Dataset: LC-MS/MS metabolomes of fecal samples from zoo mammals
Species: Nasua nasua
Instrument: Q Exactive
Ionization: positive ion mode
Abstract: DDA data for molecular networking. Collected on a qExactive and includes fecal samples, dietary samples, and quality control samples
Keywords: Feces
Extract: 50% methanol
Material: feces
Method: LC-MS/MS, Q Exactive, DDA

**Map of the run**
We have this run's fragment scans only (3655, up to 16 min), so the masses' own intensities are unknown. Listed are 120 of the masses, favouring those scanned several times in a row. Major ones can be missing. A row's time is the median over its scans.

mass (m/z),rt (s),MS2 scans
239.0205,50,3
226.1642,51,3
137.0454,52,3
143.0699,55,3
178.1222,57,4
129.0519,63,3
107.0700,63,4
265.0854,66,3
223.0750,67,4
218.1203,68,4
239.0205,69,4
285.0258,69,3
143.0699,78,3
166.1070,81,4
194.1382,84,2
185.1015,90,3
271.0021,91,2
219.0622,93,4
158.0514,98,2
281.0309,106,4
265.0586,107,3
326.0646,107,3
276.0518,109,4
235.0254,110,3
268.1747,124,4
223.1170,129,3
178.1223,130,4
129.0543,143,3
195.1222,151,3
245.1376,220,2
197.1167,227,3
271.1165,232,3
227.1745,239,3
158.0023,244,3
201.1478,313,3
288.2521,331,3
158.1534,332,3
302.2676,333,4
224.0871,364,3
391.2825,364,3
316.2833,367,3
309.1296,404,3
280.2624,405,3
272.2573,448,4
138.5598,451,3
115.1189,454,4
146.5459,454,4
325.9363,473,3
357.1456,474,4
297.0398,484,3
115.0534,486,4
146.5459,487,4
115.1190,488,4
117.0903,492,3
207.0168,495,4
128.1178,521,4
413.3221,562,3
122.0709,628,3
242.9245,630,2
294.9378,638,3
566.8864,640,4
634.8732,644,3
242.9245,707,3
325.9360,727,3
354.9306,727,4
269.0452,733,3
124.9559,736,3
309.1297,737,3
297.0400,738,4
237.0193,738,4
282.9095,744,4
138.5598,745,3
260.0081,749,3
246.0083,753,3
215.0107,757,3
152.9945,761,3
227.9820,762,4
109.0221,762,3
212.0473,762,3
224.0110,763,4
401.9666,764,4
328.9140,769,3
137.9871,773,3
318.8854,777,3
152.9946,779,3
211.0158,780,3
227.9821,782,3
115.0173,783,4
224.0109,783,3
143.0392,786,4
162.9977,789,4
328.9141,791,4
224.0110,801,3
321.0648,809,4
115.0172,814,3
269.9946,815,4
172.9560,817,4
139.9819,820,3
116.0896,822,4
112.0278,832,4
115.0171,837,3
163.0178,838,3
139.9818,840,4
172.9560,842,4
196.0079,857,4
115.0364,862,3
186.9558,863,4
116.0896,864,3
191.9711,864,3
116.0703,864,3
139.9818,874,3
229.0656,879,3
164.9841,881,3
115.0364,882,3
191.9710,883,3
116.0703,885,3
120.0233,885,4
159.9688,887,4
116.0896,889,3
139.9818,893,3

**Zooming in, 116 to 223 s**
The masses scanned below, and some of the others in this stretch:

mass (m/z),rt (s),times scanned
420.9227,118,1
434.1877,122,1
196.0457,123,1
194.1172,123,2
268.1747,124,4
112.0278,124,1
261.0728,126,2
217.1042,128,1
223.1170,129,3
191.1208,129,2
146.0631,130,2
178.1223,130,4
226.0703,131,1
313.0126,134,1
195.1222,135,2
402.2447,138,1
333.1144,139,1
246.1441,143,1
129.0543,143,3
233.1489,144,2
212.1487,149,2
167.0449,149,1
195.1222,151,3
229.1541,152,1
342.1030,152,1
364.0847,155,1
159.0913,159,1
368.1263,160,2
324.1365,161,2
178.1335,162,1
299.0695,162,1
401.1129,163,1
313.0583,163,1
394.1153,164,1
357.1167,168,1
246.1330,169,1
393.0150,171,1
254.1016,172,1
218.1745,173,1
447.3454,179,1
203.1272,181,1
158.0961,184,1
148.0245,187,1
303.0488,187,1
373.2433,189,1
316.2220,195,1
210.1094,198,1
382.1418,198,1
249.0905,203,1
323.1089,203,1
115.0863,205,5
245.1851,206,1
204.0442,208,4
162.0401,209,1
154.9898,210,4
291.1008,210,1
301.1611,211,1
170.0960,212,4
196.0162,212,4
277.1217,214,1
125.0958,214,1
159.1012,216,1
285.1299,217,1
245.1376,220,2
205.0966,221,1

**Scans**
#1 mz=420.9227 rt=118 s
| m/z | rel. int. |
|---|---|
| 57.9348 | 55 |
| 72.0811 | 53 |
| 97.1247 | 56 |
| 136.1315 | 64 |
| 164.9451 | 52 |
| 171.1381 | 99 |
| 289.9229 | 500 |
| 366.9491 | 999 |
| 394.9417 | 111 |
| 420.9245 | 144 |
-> Reads as inorganic or metal-containing ion.

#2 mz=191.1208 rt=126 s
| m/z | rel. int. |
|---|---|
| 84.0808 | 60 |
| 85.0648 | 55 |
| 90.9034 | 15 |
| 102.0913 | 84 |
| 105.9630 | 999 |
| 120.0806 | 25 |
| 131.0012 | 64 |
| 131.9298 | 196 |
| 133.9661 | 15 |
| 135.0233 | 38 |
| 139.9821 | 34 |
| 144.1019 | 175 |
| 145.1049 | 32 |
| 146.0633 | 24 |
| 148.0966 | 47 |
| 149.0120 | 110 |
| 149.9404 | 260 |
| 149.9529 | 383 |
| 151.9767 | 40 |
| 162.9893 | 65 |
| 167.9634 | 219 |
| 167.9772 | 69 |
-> Reads as inorganic or metal-containing ion.

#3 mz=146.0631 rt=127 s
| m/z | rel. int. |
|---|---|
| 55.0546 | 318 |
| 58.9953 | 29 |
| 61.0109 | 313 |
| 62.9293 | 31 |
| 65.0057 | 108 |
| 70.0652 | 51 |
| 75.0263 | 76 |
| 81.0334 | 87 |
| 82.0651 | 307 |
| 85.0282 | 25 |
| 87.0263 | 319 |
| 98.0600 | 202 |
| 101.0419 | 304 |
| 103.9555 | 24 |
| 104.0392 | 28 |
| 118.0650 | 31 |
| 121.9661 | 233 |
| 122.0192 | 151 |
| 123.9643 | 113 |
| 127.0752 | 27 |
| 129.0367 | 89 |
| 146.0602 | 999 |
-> Mass differences fit NH3 to 129.0367, CH3NO to 101.0419, CH4S to 98.0600. Candidate ion formulas, none certain: C6H12NOS+ 0.77. Under C6H12NOS+: fragments: 129.0367 C6H9OS+, 101.0419 C5H9S+, 98.0600 C5H8NO+, 87.0263 C4H7S+, 82.0651 C5H8N+, 81.0334 C5H5O+, 75.0263 C3H7S+, 70.0652 C4H8N+, 65.0057 CH5OS+, 61.0109 C2H5S+, 58.9953 C2H3S+, 55.0546 C4H7+. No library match.

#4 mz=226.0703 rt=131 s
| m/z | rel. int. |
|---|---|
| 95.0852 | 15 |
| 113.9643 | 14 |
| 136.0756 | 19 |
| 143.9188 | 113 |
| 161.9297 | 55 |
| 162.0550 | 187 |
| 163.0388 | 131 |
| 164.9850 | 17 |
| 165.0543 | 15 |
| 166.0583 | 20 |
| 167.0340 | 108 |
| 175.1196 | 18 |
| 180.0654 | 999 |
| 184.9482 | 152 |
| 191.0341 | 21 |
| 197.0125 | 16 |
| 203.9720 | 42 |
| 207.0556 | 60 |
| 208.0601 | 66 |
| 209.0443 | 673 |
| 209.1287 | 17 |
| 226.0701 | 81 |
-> [M+H]+ of C10H11NO5; best candidate, uncertain: 3-carboxytyrosine, NC(Cc1ccc(O)c(C(=O)O)c1)C(=O)O. Class: Carboxylic acids and derivatives.
Structure candidates for C10H11NO5 [M+H]+, most likely first: 3-carboxytyrosine, NC(Cc1ccc(O)c(C(=O)O)c1)C(=O)O 0.54; none of these 0.46
Assigned peaks: 162.0550 = C9H8NO2+ (CH2O2 + H2O lost); 163.0388 = C9H7O3+ (CH5NO2 lost); 167.0340 = C8H7O4+ (C2H5NO lost); 180.0654 = C9H10NO3+ (CH2O2 lost); 208.0601 = C10H10NO4+ (H2O lost); 209.0443 = C10H9O5+ (NH3 lost); 226.0701 = precursor

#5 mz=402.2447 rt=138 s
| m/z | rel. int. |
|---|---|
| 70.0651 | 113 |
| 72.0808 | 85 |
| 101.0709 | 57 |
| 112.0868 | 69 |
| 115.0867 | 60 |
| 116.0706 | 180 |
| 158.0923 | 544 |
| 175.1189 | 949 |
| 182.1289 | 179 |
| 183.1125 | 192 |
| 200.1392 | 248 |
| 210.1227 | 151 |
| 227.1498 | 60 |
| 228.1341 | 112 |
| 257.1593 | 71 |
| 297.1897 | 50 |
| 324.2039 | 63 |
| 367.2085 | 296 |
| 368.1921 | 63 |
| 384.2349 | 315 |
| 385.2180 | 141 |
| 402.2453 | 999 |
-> [M+H]+ of C16H31N7O5; a weak lead is glutaminylvalylarginine, CC(C)C(NC(=O)C(N)CCC(N)=O)C(=O)NC(CCCN=C(N)N)C(=O)O or something close to it. Class: Polypeptides.
Assigned peaks: 70.0651 = C4H8N+; 72.0808 = C4H10N+; 101.0709 = C4H9N2O+; 112.0868 = C5H10N3+; 115.0867 = C5H11N2O+; 116.0706 = C5H10NO2+; 158.0923 = C6H12N3O2+; 175.1189 = C6H15N4O2+; 182.1289 = C9H16N3O+; 183.1125 = C9H15N2O2+; 200.1392 = C9H18N3O2+; 210.1227 = C10H16N3O2+; 227.1498 = C10H19N4O2+; 228.1341 = C10H18N3O3+; 324.2039 = C15H26N5O3+ (CH6N2O2 lost); 367.2085 = C16H27N6O4+ (H2O + NH3 lost); 384.2349 = C16H30N7O4+ (H2O lost); 385.2180 = C16H29N6O5+ (NH3 lost); 402.2453 = precursor

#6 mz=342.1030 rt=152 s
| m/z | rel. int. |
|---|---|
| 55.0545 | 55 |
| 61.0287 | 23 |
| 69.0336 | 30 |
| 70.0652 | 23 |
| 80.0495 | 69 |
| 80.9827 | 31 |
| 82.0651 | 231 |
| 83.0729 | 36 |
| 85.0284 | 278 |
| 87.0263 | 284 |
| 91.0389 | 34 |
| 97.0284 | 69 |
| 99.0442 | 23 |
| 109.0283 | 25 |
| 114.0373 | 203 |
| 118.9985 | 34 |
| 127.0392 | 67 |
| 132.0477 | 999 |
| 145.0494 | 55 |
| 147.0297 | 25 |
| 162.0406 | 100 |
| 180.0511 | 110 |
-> [M+H]+ of C12H23NO6S2; best candidate, uncertain: 4-(methylthio)butyldesulfoglucosinolate, CSCCCCC(=NO)SC1OC(CO)C(O)C(O)C1O.
Structure candidates for C12H23NO6S2 [M+H]+, most likely first: 4-(methylthio)butyldesulfoglucosinolate, CSCCCCC(=NO)SC1OC(CO)C(O)C(O)C1O 0.67; none of these 0.33
Assigned peaks: 55.0545 = C4H7+; 80.0495 = C5H6N+; 82.0651 = C5H8N+; 85.0284 = C4H5O2+; 87.0263 = C4H7S+; 97.0284 = C5H5O2+; 114.0373 = C5H8NS+; 127.0392 = C6H7O3+; 132.0477 = C5H10NOS+; 145.0494 = C6H9O4+; 162.0406 = C6H12NS2+; 180.0511 = C6H14NOS2+

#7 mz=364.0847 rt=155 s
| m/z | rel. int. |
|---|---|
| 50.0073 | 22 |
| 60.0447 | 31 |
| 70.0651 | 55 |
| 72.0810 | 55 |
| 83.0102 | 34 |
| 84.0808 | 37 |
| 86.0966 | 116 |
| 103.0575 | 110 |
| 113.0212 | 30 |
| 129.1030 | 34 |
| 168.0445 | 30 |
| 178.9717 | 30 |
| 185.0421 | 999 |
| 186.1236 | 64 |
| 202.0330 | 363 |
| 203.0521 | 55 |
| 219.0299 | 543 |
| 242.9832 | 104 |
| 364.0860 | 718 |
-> Elutes with scan 6, and together they fit one molecule, C12H23NO6S2, as [M+H]+ there and [M+Na]+ here. [M+Na]+ of C12H23NO6S2; best candidate, uncertain: 4-(methylthio)butyldesulfoglucosinolate, CSCCCCC(=NO)SC1OC(CO)C(O)C(O)C1O. Class: Organooxygen compounds.
Structure candidates for C12H23NO6S2 [M+Na]+, most likely first: 4-(methylthio)butyldesulfoglucosinolate, CSCCCCC(=NO)SC1OC(CO)C(O)C(O)C1O 0.50; none of these 0.50
Assigned peaks: 70.0651 = C4H8N+; 72.0810 = C4H10N+; 86.0966 = C5H12N+; 103.0575 = C5H11S+; 202.0330 = C6H13NNaOS2+; 203.0521 = C6H12NaO6+; 219.0299 = C6H12NaO5S+; 364.0860 = precursor

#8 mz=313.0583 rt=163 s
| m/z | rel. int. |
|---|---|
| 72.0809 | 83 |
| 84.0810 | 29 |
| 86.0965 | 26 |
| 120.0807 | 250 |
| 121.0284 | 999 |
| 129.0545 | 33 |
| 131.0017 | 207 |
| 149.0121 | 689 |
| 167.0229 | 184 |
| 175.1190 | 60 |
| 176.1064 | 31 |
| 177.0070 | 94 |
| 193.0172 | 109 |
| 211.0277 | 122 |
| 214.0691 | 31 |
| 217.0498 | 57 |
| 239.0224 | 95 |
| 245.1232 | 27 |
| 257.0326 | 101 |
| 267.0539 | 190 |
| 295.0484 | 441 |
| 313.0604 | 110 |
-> Mass differences fit H2O to 295.0484, CH2O2 to 267.0539. Low-mass fragments fit 120.0807 C8H10N+, 72.0809 C4H10N+. Possible markers: 120.0807 (phenylalanine immonium). No confident formula. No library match.

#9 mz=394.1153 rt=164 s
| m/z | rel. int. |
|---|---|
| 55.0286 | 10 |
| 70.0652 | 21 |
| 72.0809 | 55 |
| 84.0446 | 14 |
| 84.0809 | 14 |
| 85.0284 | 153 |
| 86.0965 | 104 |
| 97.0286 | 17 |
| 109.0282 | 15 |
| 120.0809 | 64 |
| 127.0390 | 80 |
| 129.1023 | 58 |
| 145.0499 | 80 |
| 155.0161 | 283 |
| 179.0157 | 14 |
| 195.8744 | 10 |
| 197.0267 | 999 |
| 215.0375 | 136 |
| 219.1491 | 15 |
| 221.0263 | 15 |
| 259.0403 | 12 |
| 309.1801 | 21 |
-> Candidate ion formulas, none certain: C15H24NO9S+ 0.58. Under C15H24NO9S+: peaks explained: 215.0375 C9H11O4S+, 197.0267 C9H9O3S+, 155.0161 C7H7O2S+, 145.0499 C6H9O4+, 127.0390 C6H7O3+, 120.0809 C8H10N+, 86.0965 C5H12N+, 85.0284 C4H5O2+, 72.0809 C4H10N+. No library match.

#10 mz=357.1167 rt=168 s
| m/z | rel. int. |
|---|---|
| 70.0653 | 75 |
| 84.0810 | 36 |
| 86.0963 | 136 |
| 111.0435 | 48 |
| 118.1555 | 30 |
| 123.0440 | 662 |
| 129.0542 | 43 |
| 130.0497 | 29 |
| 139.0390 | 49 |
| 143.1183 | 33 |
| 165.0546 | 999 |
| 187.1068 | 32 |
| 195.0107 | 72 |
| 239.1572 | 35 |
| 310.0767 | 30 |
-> Low-mass fragments fit 123.0440 C7H7O2+, 86.0963 C5H12N+, 70.0653 C4H8N+. No confident formula. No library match.

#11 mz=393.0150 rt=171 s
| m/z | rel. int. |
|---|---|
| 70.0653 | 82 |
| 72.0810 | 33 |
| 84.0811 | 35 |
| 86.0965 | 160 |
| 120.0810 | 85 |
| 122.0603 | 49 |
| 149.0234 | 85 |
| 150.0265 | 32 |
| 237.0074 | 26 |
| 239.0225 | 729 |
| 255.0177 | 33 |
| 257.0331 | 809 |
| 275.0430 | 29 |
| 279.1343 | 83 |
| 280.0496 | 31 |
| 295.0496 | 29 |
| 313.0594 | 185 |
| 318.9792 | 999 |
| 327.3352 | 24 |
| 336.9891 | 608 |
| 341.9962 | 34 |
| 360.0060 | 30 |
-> Mass differences fit SO3 to 313.0594. Low-mass fragments fit 120.0810 C8H10N+, 86.0965 C5H12N+, 70.0653 C4H8N+. Possible markers: 86.0965 (leucine or isoleucine immonium). No confident formula. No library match.

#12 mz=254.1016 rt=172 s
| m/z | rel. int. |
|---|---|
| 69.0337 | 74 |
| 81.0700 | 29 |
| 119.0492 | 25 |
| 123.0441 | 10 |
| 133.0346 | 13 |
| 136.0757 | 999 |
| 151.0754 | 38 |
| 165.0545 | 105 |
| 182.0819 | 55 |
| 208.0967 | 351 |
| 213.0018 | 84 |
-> [M+H]+ of C12H15NO5, probably N-Lactoyl-tyrosine (N-Lac-Tyr), CC(O)C(=O)NC(Cc1ccc(O)cc1)C(=O)O. Class: Carboxylic acids and derivatives.
Structure candidates for C12H15NO5 [M+H]+, most likely first: N-Lactoyl-tyrosine (N-Lac-Tyr), CC(O)C(=O)NC(Cc1ccc(O)cc1)C(=O)O 0.88; none of these 0.12
Assigned peaks: 69.0337 = C4H5O+; 136.0757 = C8H10NO+ tyrosine immonium; 165.0545 = C9H9O3+ (*C(Cc1ccc(O)cc1)C(=O)O); 182.0819 = C9H12NO3+ (*NC(Cc1ccc(O)cc1)C(=O)O); 208.0967 = C11H14NO3+ (CH2O2 lost)

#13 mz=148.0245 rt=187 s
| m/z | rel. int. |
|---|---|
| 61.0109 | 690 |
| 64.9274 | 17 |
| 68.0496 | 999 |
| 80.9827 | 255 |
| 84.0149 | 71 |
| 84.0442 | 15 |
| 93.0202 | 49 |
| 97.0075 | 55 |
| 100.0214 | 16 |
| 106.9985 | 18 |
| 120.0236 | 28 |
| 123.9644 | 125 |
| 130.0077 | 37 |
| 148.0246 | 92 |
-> C5H10NS2+; most likely C5H9NS2 as [M+H]+. No structure assigned.
Structure candidates for C5H9NS2 [M+H]+, most likely first: CSSC(C)CC#N (in silico) 0.05; CSSCCCC#N (in silico) 0.05; CSSC(C)(C)C#N (in silico) 0.03; none of these 0.87
Assigned peaks: 61.0109 = C2H5S+ (C3H5NS lost); 68.0496 = C4H6N+ (CH4S2 lost); 80.9827 = CH5S2+ (C4H5N lost); 148.0246 = precursor

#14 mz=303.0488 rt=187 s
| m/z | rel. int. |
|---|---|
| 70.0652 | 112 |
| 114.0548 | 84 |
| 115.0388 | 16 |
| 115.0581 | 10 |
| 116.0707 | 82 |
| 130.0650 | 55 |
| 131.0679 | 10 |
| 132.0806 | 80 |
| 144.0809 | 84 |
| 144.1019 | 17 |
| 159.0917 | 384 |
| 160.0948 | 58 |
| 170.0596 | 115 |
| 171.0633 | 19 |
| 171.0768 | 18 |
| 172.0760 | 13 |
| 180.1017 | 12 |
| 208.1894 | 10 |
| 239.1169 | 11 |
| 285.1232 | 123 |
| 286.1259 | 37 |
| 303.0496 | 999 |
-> Low-mass fragments fit 116.0707 C5H10NO2+, 114.0548 C5H8NO2+, 70.0652 C4H8N+. Possible markers: 70.0652 (proline immonium). No confident formula. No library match.

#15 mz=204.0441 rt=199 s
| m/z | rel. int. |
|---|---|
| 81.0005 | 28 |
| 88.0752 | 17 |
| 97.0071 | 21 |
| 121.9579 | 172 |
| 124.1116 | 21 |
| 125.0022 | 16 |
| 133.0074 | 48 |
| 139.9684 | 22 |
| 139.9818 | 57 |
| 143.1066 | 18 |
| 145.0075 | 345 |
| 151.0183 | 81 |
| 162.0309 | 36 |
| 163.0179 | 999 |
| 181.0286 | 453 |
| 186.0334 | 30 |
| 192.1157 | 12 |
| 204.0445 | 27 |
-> The ion is C14H6NO+. May be an in-source fragment.

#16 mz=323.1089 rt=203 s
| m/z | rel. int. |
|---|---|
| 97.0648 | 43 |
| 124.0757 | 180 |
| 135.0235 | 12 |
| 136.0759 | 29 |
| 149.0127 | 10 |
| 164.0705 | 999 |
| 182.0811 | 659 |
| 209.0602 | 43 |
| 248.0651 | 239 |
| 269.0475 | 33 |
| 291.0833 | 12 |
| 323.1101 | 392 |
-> Ion formula probably C14H20NaO7+. This ion alone may not settle the call. Much of the strong signal is not assigned to this ion.

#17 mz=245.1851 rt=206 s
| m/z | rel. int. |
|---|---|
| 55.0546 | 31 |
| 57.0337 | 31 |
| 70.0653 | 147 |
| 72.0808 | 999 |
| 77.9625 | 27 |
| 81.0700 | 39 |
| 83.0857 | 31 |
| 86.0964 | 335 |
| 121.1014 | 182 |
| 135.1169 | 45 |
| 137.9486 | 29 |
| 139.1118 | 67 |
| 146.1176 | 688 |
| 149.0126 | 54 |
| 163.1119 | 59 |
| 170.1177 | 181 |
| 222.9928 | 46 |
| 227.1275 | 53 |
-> C12H25N2O3+; most likely C12H24N2O3 as [M+H]+. No structure assigned. Class: Carboxylic acids and derivatives.
Assigned peaks: 70.0653 = C4H8N+; 72.0808 = C4H10N+; 86.0964 = C5H12N+; 121.1014 = C9H13+; 135.1169 = C10H15+; 139.1118 = C9H15O+; 146.1176 = C7H16NO2+ (C5H9NO lost); 163.1119 = C11H15O+; 170.1177 = C9H16NO2+ (C3H9NO lost)

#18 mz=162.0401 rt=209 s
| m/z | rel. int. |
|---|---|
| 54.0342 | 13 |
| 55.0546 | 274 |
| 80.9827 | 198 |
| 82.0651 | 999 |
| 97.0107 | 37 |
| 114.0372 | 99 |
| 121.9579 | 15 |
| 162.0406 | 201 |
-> C6H12NS2+; most likely C6H11NS2 as [M+H]+. No structure assigned.
Structure candidates for C6H11NS2 [M+H]+, most likely first: 5-(methyldisulfanyl)pentanenitrile, CSSCCCCC#N 0.12; 2-(methyldisulfanyl)-2,3,4,5-tetrahydropyridine, CSSC1CCCC=N1 0.04; CSSC(C)CCC#N (in silico) 0.03; none of these 0.81
Assigned peaks: 55.0546 = C4H7+; 80.9827 = CH5S2+ (C5H7N lost); 82.0651 = C5H8N+ (CH4S2 lost); 114.0372 = C5H8NS+ (CH4S lost); 162.0406 = precursor

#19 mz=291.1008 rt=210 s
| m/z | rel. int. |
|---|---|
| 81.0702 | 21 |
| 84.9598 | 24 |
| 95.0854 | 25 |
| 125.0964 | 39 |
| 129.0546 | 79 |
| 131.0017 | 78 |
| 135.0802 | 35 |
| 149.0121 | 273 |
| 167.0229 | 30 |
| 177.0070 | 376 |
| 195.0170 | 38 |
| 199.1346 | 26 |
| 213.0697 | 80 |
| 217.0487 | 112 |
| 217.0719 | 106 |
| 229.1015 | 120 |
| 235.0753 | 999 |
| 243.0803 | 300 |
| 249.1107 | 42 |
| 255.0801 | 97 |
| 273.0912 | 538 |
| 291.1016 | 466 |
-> Mass differences fit H2O to 273.0912. Low-mass fragments fit 129.0546 C6H9O3+. No confident formula. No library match.

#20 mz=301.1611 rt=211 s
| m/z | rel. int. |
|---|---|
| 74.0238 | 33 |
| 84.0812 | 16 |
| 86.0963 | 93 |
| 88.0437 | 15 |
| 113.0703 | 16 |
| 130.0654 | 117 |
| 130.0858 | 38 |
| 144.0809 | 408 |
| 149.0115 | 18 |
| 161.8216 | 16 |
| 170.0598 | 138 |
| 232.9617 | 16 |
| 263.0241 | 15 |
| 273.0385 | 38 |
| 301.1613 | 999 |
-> Low-mass fragments fit 130.0858 C6H12NO2+, 86.0963 C5H12N+, 74.0238 C2H4NO2+. Possible markers: 86.0963 (leucine or isoleucine immonium). No confident formula. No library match.

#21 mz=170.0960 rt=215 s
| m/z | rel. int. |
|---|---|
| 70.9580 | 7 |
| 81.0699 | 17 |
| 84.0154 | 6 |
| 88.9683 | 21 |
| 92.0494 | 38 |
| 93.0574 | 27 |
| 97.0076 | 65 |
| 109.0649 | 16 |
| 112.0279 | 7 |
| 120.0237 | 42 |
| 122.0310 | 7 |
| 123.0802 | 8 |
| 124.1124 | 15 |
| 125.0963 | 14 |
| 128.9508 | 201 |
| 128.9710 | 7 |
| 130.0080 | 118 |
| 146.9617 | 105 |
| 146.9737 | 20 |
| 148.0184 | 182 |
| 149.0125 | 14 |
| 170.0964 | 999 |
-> Ion formula probably C12H12N+.

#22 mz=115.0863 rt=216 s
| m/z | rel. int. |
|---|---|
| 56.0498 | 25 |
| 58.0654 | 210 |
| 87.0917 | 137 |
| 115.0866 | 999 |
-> [M+H]+ of C5H10N2O; best candidate, uncertain: 1,3-Dimethyl-2-imidazolidinone, CN1CCN(C)C1=O.
Structure candidates for C5H10N2O [M+H]+, most likely first: 1,3-Dimethyl-2-imidazolidinone, CN1CCN(C)C1=O 0.68; 1-methylpiperazin-2-one, CN1CCNCC1=O 0.07; none of these 0.25
Assigned peaks: 56.0498 = C3H6N+ (C2H5NO lost); 58.0654 = C3H8N+ (C2H3NO lost); 87.0917 = C4H11N2+ (CO lost); 115.0866 = precursor

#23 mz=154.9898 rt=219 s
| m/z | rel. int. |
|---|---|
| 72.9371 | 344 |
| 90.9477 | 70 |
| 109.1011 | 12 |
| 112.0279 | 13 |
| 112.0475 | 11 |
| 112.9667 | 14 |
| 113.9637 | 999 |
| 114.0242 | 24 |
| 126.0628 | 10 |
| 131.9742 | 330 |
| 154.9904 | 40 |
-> Reads as inorganic or metal-containing ion.

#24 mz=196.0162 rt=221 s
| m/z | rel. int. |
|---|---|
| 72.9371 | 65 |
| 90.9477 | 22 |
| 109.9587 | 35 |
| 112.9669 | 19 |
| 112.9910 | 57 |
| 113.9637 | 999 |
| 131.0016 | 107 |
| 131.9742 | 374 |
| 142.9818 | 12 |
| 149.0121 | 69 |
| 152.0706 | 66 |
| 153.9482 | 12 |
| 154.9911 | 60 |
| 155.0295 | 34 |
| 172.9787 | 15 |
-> Likely iron adduct ion: FeC6H10N3O+.

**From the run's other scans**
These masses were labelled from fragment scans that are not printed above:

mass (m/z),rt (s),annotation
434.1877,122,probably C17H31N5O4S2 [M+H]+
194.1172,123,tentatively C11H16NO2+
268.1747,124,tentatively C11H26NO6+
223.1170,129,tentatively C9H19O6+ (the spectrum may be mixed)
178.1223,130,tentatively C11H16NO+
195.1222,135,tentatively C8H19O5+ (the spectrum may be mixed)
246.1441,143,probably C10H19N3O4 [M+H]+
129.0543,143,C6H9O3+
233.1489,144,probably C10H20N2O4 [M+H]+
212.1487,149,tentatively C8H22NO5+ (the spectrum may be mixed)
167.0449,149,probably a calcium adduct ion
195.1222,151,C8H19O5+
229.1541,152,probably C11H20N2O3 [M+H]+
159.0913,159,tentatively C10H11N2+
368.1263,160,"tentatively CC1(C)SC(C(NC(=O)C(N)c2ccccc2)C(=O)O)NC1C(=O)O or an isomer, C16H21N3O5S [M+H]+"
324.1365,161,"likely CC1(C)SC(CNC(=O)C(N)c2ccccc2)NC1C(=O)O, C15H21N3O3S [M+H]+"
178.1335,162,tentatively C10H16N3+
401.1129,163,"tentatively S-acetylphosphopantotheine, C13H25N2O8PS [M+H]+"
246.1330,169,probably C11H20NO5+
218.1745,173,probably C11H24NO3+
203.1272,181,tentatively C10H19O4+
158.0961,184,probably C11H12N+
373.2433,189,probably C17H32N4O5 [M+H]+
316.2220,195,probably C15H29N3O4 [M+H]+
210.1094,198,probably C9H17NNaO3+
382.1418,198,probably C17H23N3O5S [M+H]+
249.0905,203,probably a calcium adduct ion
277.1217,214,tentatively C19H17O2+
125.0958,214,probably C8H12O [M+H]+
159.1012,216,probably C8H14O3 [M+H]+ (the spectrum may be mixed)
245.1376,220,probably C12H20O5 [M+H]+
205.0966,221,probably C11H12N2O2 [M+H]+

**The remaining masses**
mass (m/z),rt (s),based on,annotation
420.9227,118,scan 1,probably an inorganic or metal-containing ion
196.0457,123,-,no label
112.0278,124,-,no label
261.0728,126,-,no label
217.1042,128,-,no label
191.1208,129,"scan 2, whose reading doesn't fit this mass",no label
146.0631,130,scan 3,no label
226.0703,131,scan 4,"tentatively 3-carboxytyrosine, C10H11NO5 [M+H]+"
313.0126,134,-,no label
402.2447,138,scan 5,"tentatively glutaminylvalylarginine or an isomer, C16H31N7O5 [M+H]+"
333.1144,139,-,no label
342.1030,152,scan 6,"tentatively 4-(methylthio)butyldesulfoglucosinolate, C12H23NO6S2 [M+H]+"
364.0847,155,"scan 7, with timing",probably [M+Na]+ of the molecule that gives 342.1030 (tentatively 4-(methylthio)butyldesulfoglucosinolate)
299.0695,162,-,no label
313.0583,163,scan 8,no label
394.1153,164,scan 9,no label
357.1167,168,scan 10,no label
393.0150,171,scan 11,no label
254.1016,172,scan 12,"likely N-Lactoyl-tyrosine (N-Lac-Tyr), C12H15NO5 [M+H]+"
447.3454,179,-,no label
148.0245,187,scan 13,probably C5H9NS2 [M+H]+
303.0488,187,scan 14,no label
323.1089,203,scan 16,tentatively C14H20NaO7+ (the spectrum may be mixed)
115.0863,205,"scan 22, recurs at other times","tentatively 1,3-Dimethyl-2-imidazolidinone, C5H10N2O [M+H]+ (perhaps background, or a peak's tail)"
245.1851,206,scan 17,probably C12H24N2O3 [M+H]+
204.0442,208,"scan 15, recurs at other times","probably C14H6NO+ (perhaps background, or a peak's tail)"
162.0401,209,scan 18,probably C6H11NS2 [M+H]+
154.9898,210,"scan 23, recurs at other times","probably an inorganic or metal-containing ion (perhaps background, or a peak's tail)"
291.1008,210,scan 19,no label
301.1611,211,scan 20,no label
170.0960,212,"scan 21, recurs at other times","tentatively C12H12N+ (perhaps background, or a peak's tail)"
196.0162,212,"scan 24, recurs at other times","probably an iron adduct ion (perhaps background, or a peak's tail)"
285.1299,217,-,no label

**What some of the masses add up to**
- At 152 s, 2 masses probably come from one molecule, tentatively 4-(methylthio)butyldesulfoglucosinolate (C12H23NO6S2): 342.1030 [M+H]+ and 364.0847 [M+Na]+.